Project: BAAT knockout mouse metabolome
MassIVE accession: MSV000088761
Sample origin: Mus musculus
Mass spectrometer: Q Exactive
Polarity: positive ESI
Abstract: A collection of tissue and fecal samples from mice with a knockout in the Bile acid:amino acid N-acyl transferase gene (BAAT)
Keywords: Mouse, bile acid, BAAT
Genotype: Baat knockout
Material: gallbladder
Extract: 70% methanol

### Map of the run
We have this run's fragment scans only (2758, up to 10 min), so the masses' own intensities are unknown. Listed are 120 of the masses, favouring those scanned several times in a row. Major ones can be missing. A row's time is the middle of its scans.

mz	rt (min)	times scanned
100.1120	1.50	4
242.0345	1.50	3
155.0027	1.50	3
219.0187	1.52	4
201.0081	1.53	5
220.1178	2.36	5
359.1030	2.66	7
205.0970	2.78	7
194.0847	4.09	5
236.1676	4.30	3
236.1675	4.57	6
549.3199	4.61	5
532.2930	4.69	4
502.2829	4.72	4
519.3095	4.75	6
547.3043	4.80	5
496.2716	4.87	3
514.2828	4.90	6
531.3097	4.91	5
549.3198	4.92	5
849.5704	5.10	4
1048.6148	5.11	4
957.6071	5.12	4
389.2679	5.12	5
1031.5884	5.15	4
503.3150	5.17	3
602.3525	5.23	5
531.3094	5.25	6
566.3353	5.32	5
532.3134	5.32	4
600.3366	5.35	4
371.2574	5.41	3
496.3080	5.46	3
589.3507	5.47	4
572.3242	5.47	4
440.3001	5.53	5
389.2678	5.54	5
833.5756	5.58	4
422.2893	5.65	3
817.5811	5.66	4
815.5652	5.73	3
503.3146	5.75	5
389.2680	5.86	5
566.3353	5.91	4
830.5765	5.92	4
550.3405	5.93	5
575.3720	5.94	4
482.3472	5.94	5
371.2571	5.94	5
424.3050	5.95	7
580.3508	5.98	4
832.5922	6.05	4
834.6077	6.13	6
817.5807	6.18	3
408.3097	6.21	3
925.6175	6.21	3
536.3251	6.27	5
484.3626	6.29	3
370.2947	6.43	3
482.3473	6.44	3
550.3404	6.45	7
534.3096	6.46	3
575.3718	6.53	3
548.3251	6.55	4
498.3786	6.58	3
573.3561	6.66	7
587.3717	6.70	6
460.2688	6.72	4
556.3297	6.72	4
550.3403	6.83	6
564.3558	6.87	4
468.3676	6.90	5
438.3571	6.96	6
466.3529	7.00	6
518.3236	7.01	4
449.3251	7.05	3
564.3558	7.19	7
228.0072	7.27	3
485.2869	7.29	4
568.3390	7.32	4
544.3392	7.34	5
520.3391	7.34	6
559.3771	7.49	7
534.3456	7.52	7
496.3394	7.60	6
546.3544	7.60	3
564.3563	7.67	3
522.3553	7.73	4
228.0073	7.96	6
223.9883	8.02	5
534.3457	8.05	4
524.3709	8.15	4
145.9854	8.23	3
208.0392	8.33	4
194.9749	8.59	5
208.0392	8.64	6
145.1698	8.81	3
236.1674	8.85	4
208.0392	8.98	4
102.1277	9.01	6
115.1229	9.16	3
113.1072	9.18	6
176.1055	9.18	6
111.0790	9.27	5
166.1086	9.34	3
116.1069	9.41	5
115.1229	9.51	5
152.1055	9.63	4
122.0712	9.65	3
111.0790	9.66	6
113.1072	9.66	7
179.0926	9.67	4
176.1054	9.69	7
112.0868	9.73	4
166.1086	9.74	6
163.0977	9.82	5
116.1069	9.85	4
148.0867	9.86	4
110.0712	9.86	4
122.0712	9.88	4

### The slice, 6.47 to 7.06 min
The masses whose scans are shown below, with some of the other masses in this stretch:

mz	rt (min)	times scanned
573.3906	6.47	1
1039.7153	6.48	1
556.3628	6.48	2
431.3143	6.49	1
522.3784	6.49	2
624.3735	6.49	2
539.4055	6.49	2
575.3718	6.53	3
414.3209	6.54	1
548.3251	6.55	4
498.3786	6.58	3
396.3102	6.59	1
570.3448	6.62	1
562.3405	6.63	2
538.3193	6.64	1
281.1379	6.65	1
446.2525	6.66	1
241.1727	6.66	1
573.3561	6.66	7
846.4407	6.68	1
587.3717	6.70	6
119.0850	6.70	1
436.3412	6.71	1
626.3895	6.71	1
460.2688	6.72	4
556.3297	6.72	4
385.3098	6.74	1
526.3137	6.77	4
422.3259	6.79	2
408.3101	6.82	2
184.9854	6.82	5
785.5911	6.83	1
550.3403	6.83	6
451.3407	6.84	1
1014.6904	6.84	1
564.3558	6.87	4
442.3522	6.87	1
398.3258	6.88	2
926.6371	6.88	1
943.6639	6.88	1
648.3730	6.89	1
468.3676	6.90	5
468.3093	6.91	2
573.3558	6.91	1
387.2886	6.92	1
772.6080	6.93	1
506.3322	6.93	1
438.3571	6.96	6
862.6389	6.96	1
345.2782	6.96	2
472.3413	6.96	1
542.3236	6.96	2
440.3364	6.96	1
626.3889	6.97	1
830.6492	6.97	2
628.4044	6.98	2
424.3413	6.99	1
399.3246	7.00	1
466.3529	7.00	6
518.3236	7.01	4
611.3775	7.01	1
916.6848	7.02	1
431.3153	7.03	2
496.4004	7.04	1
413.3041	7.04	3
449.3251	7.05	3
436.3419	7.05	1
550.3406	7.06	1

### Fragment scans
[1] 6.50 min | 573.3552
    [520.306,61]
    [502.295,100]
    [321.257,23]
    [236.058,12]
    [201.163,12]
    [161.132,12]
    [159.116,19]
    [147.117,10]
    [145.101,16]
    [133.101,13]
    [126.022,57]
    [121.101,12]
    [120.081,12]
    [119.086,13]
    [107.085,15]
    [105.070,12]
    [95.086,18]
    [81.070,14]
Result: Likely formula C29H49NO7S ([M+NH4]+, ion C29H53N2O7S+). Confidence 0.97. Class: Steroids and steroid derivatives.
Peaks: 81.070 C6H9+ | 95.086 C7H11+ | 105.070 C8H9+ | 107.085 C8H11+ | 119.086 C9H11+ | 120.081 C8H10N+ | 126.022 C2H8NO3S+ | 147.117 C11H15+ | 161.132 C12H17+ | 201.163 C15H21+ | 236.058 C8H14NO5S+ | 321.257 C16H37N2O2S+ | 502.295 C26H46O7S+• | 520.306 C29H46NO5S+ (2 H2O + NH3 lost)

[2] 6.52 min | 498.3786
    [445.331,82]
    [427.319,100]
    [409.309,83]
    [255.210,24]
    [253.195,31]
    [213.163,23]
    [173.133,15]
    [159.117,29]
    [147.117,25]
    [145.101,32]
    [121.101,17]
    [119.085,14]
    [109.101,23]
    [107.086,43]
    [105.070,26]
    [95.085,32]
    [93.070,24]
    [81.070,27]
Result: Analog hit: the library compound | CCC1C(O)C2C(CC(O)C3(C)C(C(C)CC(C)C(=O)O)CCC23)C2(C)CCC(O)CC12 | [M+NH4]+ | delta +30.0106 | +CH2O. Likely C28H48O6, observed as [M+NH4]+. The formula is firmer than the structure.
Peaks: 81.070 C6H9+ | 93.070 C7H9+ | 95.085 C7H11+ | 105.070 C8H9+ | 107.086 C8H11+ | 109.101 C8H13+ | 119.085 C9H11+ | 147.117 C11H15+ | 173.133 C13H17+ | 213.163 C16H21+ | 253.195 C19H25+ | 427.319 C28H43O3+ | 445.331 C28H45O4+ (2 H2O + NH3 lost)

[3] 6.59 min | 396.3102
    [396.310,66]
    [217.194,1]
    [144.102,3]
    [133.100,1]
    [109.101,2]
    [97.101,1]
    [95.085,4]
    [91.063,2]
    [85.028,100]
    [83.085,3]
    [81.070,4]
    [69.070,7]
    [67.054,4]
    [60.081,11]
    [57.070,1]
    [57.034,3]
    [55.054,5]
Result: Composition C23H42NO4+; not identified further. Confidence 1.00. Class: Fatty Acyls.
Peaks: 55.054 C4H7+ | 60.081 C3H10N+ | 69.070 C5H9+ | 81.070 C6H9+ | 85.028 C4H5O2+ | 95.085 C7H11+ | 396.310 C23H42NO4+ (precursor)

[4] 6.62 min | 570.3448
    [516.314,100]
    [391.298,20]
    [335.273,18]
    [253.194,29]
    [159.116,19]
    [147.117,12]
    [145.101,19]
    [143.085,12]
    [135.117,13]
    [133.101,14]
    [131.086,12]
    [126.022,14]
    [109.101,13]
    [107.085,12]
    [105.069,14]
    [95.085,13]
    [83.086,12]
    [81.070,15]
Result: Likely formula C30H51NO7S ([M+H]+, ion C30H52NO7S+). Confidence 0.81. Class: Steroids and steroid derivatives.
Peaks: 81.070 C6H9+ | 83.086 C6H11+ | 95.085 C7H11+ | 105.069 C8H9+ | 107.085 C8H11+ | 109.101 C8H13+ | 126.022 C2H8NO3S+ | 131.086 C10H11+ | 135.117 C10H15+ | 143.085 C11H11+ | 147.117 C11H15+ | 253.194 C19H25+ | 391.298 C28H39O+ | 516.314 C30H46NO4S+ (3 H2O lost)

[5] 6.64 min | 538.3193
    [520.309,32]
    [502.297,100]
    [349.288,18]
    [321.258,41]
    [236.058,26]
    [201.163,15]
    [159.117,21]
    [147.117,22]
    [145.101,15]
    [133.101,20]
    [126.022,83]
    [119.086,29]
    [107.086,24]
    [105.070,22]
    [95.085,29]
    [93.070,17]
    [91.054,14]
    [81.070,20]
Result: Appears at about the same time as scan 1, and the two masses fit one molecule, C29H49NO7S, as [M+NH4]+ there and [M+H-H2O]+ here. That would make the ion C29H48NO6S+.
Peaks: 81.070 C6H9+ | 91.054 C7H7+ | 93.070 C7H9+ | 95.085 C7H11+ | 105.070 C8H9+ | 107.086 C8H11+ | 119.086 C9H11+ | 126.022 C2H8NO3S+ | 147.117 C11H15+ | 201.163 C15H21+ | 236.058 C8H14NO5S+ | 321.258 C24H33+ | 349.288 C26H37+ | 502.297 C29H44NO4S+ (2 H2O lost) | 520.309 C29H46NO5S+ (H2O lost)

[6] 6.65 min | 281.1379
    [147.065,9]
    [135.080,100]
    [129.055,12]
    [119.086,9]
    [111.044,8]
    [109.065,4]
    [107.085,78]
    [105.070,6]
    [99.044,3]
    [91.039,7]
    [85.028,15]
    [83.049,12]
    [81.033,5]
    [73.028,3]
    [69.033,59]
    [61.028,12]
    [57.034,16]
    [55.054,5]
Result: Composition C15H21O5+; not identified further. Confidence 1.00.
Ranked candidates for C15H22O6 [M+H-H2O]+: Cc1ccc(C2OC(CO)C(O)C(C(O)CO)O2)cc1C: 0.27 | Cc1ccc(C2OCC(O)C(C(O)C(O)CO)O2)cc1C: 0.09 | Cc1ccc(C2OCC(O)C(C(O)C(O)CO)O2)c(C)c1: 0.07 | not listed: 0.57
Peaks: 55.054 C4H7+ | 57.034 C3H5O+ | 61.028 C2H5O2+ | 69.033 C4H5O+ | 81.033 C5H5O+ | 83.049 C5H7O+ | 85.028 C4H5O2+ | 91.039 C3H7O3+ | 105.070 C8H9+ | 107.085 C8H11+ | 109.065 C7H9O+ | 111.044 C6H7O2+ | 119.086 C9H11+ | 129.055 C6H9O3+ | 135.080 C9H11O+ | 147.065 C6H11O4+

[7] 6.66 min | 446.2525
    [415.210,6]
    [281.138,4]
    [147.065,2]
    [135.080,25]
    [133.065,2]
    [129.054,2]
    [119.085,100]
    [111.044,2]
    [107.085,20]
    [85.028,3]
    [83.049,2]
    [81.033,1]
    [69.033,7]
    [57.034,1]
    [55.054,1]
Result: Likely formula C25H32O6 ([M+NH4]+, ion C25H36NO6+). Confidence 0.90.
Ranked candidates for C25H32O6 [M+NH4]+: Cc1ccc(C2OC(C(O)CO)C3OC(c4ccc(C)c(C)c4)OC(C)C3O2)cc1C: 0.13 | Cc1ccc(C2OC3COC(c4ccc(C(C)C)cc4)OC3C(C(O)CO)O2)cc1C: 0.09 | Cc1ccc(C2OCC3OC(c4ccc(C(C)C)cc4)OC(C(O)CO)C3O2)cc1C: 0.05 | not listed: 0.73
Peaks: 69.033 C4H5O+ | 107.085 C8H11+ | 119.085 C9H11+ | 135.080 C9H11O+ | 415.210 C24H31O6+ (CH5N lost)

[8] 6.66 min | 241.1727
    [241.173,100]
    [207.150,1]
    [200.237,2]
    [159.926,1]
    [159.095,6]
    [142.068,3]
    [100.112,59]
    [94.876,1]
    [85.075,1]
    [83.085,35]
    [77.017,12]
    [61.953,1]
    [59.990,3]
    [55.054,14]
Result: C13H24N2S, seen as [M+H]+. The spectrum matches N,N'-Dicyclohexylthiourea, S=C(NC1CCCCC1)NC1CCCCC1 (MSI level 2).
Peaks: 55.054 C4H7+ | 59.990 CH2NS+ | 83.085 C6H11+ from *C1CCCCC1 | 100.112 C6H14N+ from *NC1CCCCC1 | 142.068 C7H12NS+ from *C(=S)NC1CCCCC1 | 159.095 C7H15N2S+ from *NC(=S)NC1CCCCC1 | 241.173 C13H25N2S+ (precursor)

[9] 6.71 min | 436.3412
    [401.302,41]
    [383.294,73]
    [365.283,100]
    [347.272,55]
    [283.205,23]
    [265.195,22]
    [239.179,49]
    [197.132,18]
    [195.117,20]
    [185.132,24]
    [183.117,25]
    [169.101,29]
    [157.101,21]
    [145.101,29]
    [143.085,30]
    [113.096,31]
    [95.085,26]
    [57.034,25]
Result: Likely formula C26H42O4 ([M+NH4]+, ion C26H46NO4+). Confidence 0.93. Class: Steroids and steroid derivatives.
Ranked candidates for C26H42O4 [M+NH4]+: C=C1C(=CC=C2CCCC3(C)C2CCC3C(O)CCCC(C)(C)O)CC(O)CC1O: 0.21 | CCC(=O)CCC(C)C1CCC2C3C(=O)CC4CC(O)CCC4(C)C3CC(O)C12C (in silico): 0.03 | not listed: 0.76
Peaks: 57.034 C3H5O+ | 95.085 C7H11+ | 113.096 C7H13O+ | 143.085 C11H11+ | 157.101 C12H13+ | 169.101 C13H13+ | 183.117 C14H15+ | 185.132 C14H17+ | 195.117 C15H15+ | 197.132 C15H17+ | 239.179 C18H23+ | 347.272 C26H35+ | 365.283 C26H37O+ | 383.294 C26H39O2+ (2 H2O + NH3 lost)

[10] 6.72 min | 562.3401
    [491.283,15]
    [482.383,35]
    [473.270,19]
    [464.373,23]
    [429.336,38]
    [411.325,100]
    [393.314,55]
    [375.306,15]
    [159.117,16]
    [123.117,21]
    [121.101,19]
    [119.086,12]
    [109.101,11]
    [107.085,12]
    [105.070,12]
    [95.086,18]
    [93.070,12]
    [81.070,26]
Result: Tentative composition C28H52NO8S+. Confidence 0.83. Class: Steroids and steroid derivatives.
Peaks: 81.070 C6H9+ | 93.070 C7H9+ | 95.086 C7H11+ | 105.070 C8H9+ | 107.085 C8H11+ | 109.101 C8H13+ | 119.086 C9H11+ | 123.117 C9H15+ | 375.306 C25H43S+ | 464.373 C28H50NO4+ (H2O4S lost) | 473.270 C28H41O4S+ | 482.383 C28H52NO5+ (SO3 lost) | 491.283 C28H43O5S+

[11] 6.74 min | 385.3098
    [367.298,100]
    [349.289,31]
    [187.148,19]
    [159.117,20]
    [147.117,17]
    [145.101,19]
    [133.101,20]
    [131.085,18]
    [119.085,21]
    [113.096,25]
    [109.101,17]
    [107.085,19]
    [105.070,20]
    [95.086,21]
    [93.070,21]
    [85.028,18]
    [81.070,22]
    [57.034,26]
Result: Composition C26H41O2+; not identified further. Confidence 0.99. Class: Steroids and steroid derivatives.
Peaks: 57.034 C3H5O+ | 81.070 C6H9+ | 85.028 C4H5O2+ | 93.070 C7H9+ | 95.086 C7H11+ | 105.070 C8H9+ | 107.085 C8H11+ | 109.101 C8H13+ | 113.096 C7H13O+ | 119.085 C9H11+ | 131.085 C10H11+ | 147.117 C11H15+ | 187.148 C14H19+ | 349.289 C26H37+ (2 H2O lost) | 367.298 C26H39O+ (H2O lost)

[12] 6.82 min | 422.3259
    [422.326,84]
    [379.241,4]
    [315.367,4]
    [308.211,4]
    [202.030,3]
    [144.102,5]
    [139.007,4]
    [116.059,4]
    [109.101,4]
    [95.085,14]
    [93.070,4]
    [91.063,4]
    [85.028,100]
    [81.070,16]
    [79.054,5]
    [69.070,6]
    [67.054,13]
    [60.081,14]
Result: Composition C25H44NO4+; not identified further. Confidence 1.00. Class: Fatty Acyls.
Peaks: 60.081 C3H10N+ | 67.054 C5H7+ | 69.070 C5H9+ | 79.054 C6H7+ | 81.070 C6H9+ | 85.028 C4H5O2+ | 93.070 C7H9+ | 95.085 C7H11+ | 109.101 C8H13+ | 144.102 C7H14NO2+ | 422.326 C25H44NO4+ (precursor)

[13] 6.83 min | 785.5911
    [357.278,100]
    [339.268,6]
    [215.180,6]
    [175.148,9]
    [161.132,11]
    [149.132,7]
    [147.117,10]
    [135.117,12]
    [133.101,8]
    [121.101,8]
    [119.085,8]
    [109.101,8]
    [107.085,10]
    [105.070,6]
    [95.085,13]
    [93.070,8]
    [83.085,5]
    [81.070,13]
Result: Composition C48H81O8+; not identified further. Confidence 1.00. Class: Steroids and steroid derivatives.
Peaks: 81.070 C6H9+ | 83.085 C6H11+ | 93.070 C7H9+ | 95.085 C7H11+ | 105.070 C8H9+ | 107.085 C8H11+ | 109.101 C8H13+ | 119.085 C9H11+ | 135.117 C10H15+ | 147.117 C11H15+ | 149.132 C11H17+ | 161.132 C12H17+ | 175.148 C13H19+ | 215.180 C16H23+ | 339.268 C24H35O+ | 357.278 C24H37O2+

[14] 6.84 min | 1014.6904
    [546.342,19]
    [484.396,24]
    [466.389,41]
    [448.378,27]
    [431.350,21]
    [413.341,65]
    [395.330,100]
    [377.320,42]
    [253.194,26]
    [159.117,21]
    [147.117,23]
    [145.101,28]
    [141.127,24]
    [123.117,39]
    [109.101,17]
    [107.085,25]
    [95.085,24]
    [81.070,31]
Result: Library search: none. Formula: undetermined. Small ions: 147.117 C11H15+, 123.117 C9H15+, 109.101 C8H13+, 107.085 C8H11+, 95.085 C7H11+, 81.070 C6H9+.

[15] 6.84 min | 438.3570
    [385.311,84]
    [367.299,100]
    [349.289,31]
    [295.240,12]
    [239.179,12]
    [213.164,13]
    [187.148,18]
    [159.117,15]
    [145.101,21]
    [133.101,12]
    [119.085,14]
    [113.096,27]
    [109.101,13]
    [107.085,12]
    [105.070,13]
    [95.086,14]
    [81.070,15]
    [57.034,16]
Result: [M+NH4]+ of C26H44O4; a weak lead is CCC(=O)CCC(C)C1CCC2C3C(O)CC4CC(O)CCC4(C)C3CC(O)C12C or something close to it. Confidence 0.51. Class: Steroids and steroid derivatives.
Ranked candidates for C26H44O4 [M+NH4]+: CCC(=O)CCC(C)C1CCC2C3C(O)CC4CC(O)CCC4(C)C3CC(O)C12C: 0.40 | CC(C=O)CC(C)C1CCC2C3C(O)C(C)C4CC(O)CCC4(C)C3CC(O)C12C: 0.07 | CC(=O)CCC(C)C1CCC2C3C(O)CC4(C)CC(O)CCC4(C)C3CC(O)C12C: 0.04 | CCC(=O)CCC(C)C1CCC2C3CC(O)C4CC(O)CCC4(C)C3CC(O)C12C: 0.04 | not listed: 0.45
Peaks: 57.034 C3H5O+ | 81.070 C6H9+ | 95.086 C7H11+ | 105.070 C8H9+ | 107.085 C8H11+ | 109.101 C8H13+ | 113.096 C7H13O+ | 119.085 C9H11+ | 187.148 C14H19+ | 213.164 C16H21+ | 239.179 C18H23+ | 349.289 C26H37+ | 367.299 C26H39O+ | 385.311 C26H41O2+ (2 H2O + NH3 lost)

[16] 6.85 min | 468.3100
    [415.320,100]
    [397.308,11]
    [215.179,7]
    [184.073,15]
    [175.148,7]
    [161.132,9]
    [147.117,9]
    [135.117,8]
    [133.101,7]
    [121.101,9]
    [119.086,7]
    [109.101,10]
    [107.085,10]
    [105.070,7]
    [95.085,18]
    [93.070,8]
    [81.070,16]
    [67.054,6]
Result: Composition C22H47NO7P+; not identified further. A better scan would help confirm this. Much of the strong signal is not assigned to this ion.

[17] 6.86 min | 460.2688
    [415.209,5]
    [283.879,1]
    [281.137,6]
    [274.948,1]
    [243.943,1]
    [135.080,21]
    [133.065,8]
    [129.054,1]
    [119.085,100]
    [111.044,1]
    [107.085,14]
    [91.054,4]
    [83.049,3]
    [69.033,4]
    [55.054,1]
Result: Tentative composition C26H38NO6+. A better scan would help confirm this. Confidence 0.70.
Peaks: 69.033 C4H5O+ | 107.085 C8H11+ | 119.085 C9H11+ | 133.065 C9H9O+ | 135.080 C9H11O+ | 281.137 C15H21O5+

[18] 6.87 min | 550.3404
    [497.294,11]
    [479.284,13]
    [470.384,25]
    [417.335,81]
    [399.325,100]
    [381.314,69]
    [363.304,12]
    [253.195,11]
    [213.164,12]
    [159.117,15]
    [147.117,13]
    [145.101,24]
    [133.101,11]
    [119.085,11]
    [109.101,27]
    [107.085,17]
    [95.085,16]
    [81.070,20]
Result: Composition C27H52NO8S+; not identified further.

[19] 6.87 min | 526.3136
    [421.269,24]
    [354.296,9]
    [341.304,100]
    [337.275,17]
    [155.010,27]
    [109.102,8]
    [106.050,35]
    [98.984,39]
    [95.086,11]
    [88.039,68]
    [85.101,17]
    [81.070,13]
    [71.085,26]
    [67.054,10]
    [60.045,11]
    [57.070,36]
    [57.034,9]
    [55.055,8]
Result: Tentatively the lipid LPS 18:0 (C24H48NO9P, [M+H]+). Confidence 0.68.
Peaks: 55.055 C4H7+ | 57.034 C3H5O+ | 57.070 C4H9+ | 60.045 C2H6NO+ | 67.054 C5H7+ | 71.085 C5H11+ | 81.070 C6H9+ | 85.101 C6H13+ | 88.039 C3H6NO2+ | 95.086 C7H11+ | 98.984 H4O4P+ | 106.050 C3H8NO3+ | 109.102 C8H13+ | 155.010 C3H8O5P+ | 337.275 C21H37O3+ | 341.304 C21H41O3+

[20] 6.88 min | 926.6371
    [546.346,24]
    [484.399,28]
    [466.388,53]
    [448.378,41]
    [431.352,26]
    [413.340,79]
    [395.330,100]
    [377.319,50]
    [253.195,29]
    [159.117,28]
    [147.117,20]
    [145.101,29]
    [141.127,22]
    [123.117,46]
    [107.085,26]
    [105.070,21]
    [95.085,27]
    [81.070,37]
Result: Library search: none. Formula: undetermined. Small ions: 147.117 C11H15+, 123.117 C9H15+, 107.085 C8H11+, 105.070 C8H9+, 95.085 C7H11+, 81.070 C6H9+.

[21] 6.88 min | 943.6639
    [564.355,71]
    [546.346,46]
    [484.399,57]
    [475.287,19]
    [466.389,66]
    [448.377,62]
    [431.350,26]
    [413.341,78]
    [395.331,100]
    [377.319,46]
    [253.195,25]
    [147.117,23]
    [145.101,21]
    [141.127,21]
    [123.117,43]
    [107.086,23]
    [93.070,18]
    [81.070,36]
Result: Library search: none. Formula: undetermined. Small ions: 147.117 C11H15+, 141.127 C9H17O+, 123.117 C9H15+, 107.086 C8H11+, 93.070 C7H9+, 81.070 C6H9+.

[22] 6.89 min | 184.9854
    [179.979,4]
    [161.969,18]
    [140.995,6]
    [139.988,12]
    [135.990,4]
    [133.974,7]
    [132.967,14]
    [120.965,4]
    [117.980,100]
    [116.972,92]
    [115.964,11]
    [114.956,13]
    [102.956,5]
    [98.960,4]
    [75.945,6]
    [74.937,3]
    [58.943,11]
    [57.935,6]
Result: Likely inorganic or metal-containing ion. Confidence 0.80.

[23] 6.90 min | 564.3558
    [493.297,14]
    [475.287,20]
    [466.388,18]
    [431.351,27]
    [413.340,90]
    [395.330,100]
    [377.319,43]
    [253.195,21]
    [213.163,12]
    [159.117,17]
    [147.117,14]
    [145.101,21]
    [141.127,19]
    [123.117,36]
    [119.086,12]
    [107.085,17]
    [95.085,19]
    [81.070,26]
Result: Likely formula C28H50O8S ([M+NH4]+, ion C28H54NO8S+). Confidence 0.85. Class: Steroids and steroid derivatives.
Ranked candidates for C28H50O8S [M+NH4]+: CC(CCC(C)(O)C(C)(C)OS(=O)(=O)O)C1CCC2C3C(O)CC4CC(O)CCC4(C)C3CC(O)C12C (in silico): 0.13 | not listed: 0.87
Peaks: 81.070 C6H9+ | 95.085 C7H11+ | 107.085 C8H11+ | 119.086 C9H11+ | 123.117 C9H15+ | 141.127 C9H17O+ | 147.117 C11H15+ | 213.163 C16H21+ | 253.195 C19H25+ | 466.388 C28H52NO4+ (H2O4S lost) | 475.287 C28H43O4S+ | 493.297 C28H45O5S+

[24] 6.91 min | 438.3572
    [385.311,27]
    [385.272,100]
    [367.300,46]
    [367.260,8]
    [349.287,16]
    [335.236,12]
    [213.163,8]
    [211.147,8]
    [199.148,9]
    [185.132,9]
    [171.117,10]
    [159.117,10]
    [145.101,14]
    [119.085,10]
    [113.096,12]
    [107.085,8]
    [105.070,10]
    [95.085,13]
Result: Likely formula C26H44O4 ([M+NH4]+, ion C26H48NO4+). Confidence 0.92. Class: Steroids and steroid derivatives.
Ranked candidates for C26H44O4 [M+NH4]+: CCC(=O)CCC(C)C1CCC2C3C(O)CC4CC(O)CCC4(C)C3CC(O)C12C: 0.45 | CC(C=O)CC(C)C1CCC2C3C(O)C(C)C4CC(O)CCC4(C)C3CC(O)C12C: 0.04 | CC(=O)CCC(C)C1CCC2C3C(O)CC4(C)CC(O)CCC4(C)C3CC(O)C12C: 0.04 | not listed: 0.47
Peaks: 95.085 C7H11+ | 105.070 C8H9+ | 107.085 C8H11+ | 113.096 C7H13O+ | 119.085 C9H11+ | 171.117 C13H15+ | 185.132 C14H17+ | 199.148 C15H19+ | 211.147 C16H19+ | 213.163 C16H21+ | 349.287 C26H37+ | 367.300 C26H39O+ | 385.311 C26H41O2+ (2 H2O + NH3 lost)

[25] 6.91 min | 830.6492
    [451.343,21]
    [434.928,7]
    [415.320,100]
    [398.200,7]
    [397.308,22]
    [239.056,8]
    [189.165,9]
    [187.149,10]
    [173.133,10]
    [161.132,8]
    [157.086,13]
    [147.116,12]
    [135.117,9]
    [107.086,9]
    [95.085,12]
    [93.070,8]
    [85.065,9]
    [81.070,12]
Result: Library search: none. Formula: undetermined. Small ions: 173.133 C13H17+, 161.132 C12H17+, 157.086 C8H13O3+, 147.116 C11H15+, 135.117 C10H15+, 107.086 C8H11+, 95.085 C7H11+, 93.070 C7H9+, 81.070 C6H9+.

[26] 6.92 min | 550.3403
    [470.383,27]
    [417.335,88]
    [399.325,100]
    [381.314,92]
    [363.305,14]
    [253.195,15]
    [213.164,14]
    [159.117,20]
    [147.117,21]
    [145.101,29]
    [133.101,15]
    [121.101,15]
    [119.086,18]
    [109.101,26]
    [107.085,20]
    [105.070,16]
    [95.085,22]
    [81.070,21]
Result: Composition C27H52NO8S+; not identified further. Confidence 0.99. Class: Steroids and steroid derivatives.
Peaks: 81.070 C6H9+ | 95.085 C7H11+ | 105.070 C8H9+ | 107.085 C8H11+ | 109.101 C8H13+ | 119.086 C9H11+ | 147.117 C11H15+ | 213.164 C16H21+ | 253.195 C19H25+ | 470.383 C27H52NO5+ (SO3 lost)

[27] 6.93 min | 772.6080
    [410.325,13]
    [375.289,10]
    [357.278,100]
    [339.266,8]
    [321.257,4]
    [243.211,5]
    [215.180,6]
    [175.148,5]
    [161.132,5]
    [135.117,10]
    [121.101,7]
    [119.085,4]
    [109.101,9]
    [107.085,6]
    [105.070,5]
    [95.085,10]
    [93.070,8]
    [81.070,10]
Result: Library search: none. Formula: undetermined. Small ions: 135.117 C10H15+, 109.101 C8H13+, 107.085 C8H11+, 105.070 C8H9+, 95.085 C7H11+, 93.070 C7H9+, 81.070 C6H9+.

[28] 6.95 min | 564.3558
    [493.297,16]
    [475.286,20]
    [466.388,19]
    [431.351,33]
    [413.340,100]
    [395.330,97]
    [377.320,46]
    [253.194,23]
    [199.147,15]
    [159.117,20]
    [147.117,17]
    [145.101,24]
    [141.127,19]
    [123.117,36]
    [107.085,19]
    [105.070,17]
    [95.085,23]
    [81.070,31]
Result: Likely formula C28H50O8S ([M+NH4]+, ion C28H54NO8S+). Confidence 0.85. Class: Steroids and steroid derivatives.
Ranked candidates for C28H50O8S [M+NH4]+: CC(CCC(C)(O)C(C)(C)OS(=O)(=O)O)C1CCC2C3C(O)CC4CC(O)CCC4(C)C3CC(O)C12C (in silico): 0.13 | not listed: 0.87
Peaks: 81.070 C6H9+ | 95.085 C7H11+ | 105.070 C8H9+ | 107.085 C8H11+ | 123.117 C9H15+ | 141.127 C9H17O+ | 147.117 C11H15+ | 199.147 C15H19+ | 253.194 C19H25+ | 466.388 C28H52NO4+ (H2O4S lost) | 475.286 C28H43O4S+ | 493.297 C28H45O5S+

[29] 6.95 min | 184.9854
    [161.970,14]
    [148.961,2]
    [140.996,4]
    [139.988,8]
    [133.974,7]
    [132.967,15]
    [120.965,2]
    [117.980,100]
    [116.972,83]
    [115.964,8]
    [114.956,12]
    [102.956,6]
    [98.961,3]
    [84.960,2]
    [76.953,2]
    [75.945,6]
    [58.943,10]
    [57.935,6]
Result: Likely inorganic or metal-containing ion. Confidence 0.80.

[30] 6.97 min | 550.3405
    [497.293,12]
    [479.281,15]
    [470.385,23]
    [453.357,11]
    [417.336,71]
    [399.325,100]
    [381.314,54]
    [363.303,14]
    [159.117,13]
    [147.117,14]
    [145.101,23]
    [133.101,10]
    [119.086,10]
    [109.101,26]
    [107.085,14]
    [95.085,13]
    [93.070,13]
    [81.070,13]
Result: Composition C27H52NO8S+; not identified further.

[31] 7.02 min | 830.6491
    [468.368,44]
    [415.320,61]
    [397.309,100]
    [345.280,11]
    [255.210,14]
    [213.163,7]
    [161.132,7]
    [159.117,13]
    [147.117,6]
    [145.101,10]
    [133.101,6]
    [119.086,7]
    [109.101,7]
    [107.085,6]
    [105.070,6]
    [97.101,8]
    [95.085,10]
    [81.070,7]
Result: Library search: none. Formula: undetermined. Small ions: 161.132 C12H17+, 147.117 C11H15+, 119.086 C9H11+, 109.101 C8H13+, 107.085 C8H11+, 105.070 C8H9+, 97.101 C7H13+, 95.085 C7H11+, 81.070 C6H9+.

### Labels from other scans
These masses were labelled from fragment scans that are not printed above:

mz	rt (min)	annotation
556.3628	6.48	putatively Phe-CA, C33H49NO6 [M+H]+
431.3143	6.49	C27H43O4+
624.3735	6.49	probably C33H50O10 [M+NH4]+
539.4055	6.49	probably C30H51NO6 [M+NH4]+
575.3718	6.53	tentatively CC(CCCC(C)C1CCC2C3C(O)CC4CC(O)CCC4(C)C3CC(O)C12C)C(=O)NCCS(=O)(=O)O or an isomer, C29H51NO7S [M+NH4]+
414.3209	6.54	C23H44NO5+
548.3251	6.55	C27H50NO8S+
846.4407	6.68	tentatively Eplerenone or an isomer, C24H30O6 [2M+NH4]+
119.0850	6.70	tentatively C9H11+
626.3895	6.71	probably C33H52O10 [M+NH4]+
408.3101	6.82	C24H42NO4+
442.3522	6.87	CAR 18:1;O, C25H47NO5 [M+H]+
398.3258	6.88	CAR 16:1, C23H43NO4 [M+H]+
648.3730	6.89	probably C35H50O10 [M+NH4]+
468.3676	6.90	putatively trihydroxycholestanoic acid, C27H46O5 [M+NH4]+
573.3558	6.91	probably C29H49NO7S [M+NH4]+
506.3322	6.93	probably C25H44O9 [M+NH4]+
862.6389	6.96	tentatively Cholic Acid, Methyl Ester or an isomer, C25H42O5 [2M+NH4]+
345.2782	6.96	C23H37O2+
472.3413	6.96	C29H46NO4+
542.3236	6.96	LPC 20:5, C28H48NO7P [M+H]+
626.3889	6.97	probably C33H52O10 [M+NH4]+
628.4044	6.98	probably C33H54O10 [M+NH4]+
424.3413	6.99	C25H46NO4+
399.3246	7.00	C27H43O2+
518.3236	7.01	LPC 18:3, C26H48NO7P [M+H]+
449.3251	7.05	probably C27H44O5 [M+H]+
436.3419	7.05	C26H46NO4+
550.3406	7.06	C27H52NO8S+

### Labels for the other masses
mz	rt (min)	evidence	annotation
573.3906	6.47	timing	probably [M+NH4]+ of the molecule that gives 556.3628 (putatively Phe-CA)
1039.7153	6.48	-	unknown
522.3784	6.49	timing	probably [M+H]+ of the molecule that gives 539.4055 (C30H51NO6)
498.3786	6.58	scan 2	probably C28H48O6 [M+NH4]+
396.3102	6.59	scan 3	C23H42NO4+
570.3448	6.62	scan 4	probably C30H51NO7S [M+H]+
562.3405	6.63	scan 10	tentatively C28H52NO8S+
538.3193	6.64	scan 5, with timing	probably [M+H-H2O]+ of the molecule that gives 573.3561 (C29H49NO7S)
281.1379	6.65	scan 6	C15H21O5+
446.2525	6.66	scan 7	probably C25H32O6 [M+NH4]+
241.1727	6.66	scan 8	putatively N,N'-Dicyclohexylthiourea, C13H24N2S [M+H]+, usually a lab contaminant
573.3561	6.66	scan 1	probably C29H49NO7S [M+NH4]+
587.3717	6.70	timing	probably [M+NH4]+ of the molecule that gives 570.3448 (C30H51NO7S)
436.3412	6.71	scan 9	probably C26H42O4 [M+NH4]+
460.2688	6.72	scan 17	tentatively C26H38NO6+
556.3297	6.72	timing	probably [M+H]+ of the molecule that gives 573.3561 (C29H49NO7S)
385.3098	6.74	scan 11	C26H41O2+
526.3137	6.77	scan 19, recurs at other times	tentatively LPS 18:0, C24H48NO9P [M+H]+ (perhaps background, or a peak's tail)
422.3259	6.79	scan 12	C25H44NO4+
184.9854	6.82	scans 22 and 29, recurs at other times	probably an inorganic or metal-containing ion (perhaps background, or a peak's tail)
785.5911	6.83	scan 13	C48H81O8+
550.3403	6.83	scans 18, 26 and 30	probably C27H52NO8S+
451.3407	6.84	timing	probably [M+H]+ of the molecule that gives 468.3676 (putatively trihydroxycholestanoic acid)
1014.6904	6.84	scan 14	unknown
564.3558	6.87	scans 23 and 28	probably C28H50O8S [M+NH4]+
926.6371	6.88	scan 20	unknown
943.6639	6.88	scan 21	unknown
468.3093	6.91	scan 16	probably C22H47NO7P+ (the spectrum may be mixed)
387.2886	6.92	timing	probably [M+H-2H2O]+ of the molecule that gives 862.6389 (tentatively Cholic Acid, Methyl Ester or an isomer)
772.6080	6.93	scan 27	unknown
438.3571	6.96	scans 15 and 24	tentatively CCC(=O)CCC(C)C1CCC2C3C(O)CC4CC(O)CCC4(C)C3CC(O)C12C or an isomer, C26H44O4 [M+NH4]+
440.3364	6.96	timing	probably [M+NH4]+ of the molecule that gives 862.6389 (tentatively Cholic Acid, Methyl Ester or an isomer)
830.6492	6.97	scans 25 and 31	unknown
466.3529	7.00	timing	probably [M+NH4]+ of the molecule that gives 449.3251 (C27H44O5)
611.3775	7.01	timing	probably [M+H]+ of the molecule that gives 628.4044 (C33H54O10)
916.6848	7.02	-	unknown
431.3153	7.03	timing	probably [M+H-H2O]+ of the molecule that gives 449.3251 (C27H44O5)
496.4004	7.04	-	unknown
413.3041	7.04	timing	probably [M+H-2H2O]+ of the molecule that gives 449.3251 (C27H44O5)

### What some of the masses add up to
- At 6.48 min, 2 masses probably come from one molecule, putatively Phe-CA (C33H49NO6): 556.3628 [M+H]+ and 573.3906 [M+NH4]+.
- At 6.49 min, 2 masses probably come from one molecule, C30H51NO6: 539.4055 [M+NH4]+ and 522.3784 [M+H]+.
- At 6.62 min, 2 masses probably come from one molecule, C30H51NO7S: 570.3448 [M+H]+ and 587.3717 [M+NH4]+.
- At 6.66 min, 3 masses probably come from one molecule, C29H49NO7S: 573.3561 [M+NH4]+, 556.3297 [M+H]+ and 538.3193 [M+H-H2O]+.
- At 6.90 min, 2 masses probably come from one molecule, putatively trihydroxycholestanoic acid (C27H46O5): 468.3676 [M+NH4]+ and 451.3407 [M+H]+.
- At 6.96 min, 3 masses probably come from one molecule, tentatively Cholic Acid, Methyl Ester or an isomer (C25H42O5): 862.6389 [2M+NH4]+, 440.3364 [M+NH4]+ and 387.2886 [M+H-2H2O]+.
- At 6.98 min, 2 masses probably come from one molecule, C33H54O10: 628.4044 [M+NH4]+ and 611.3775 [M+H]+.
- At 7.05 min, 4 masses probably come from one molecule, C27H44O5: 449.3251 [M+H]+, 466.3529 [M+NH4]+, 431.3153 [M+H-H2O]+ and 413.3041 [M+H-2H2O]+.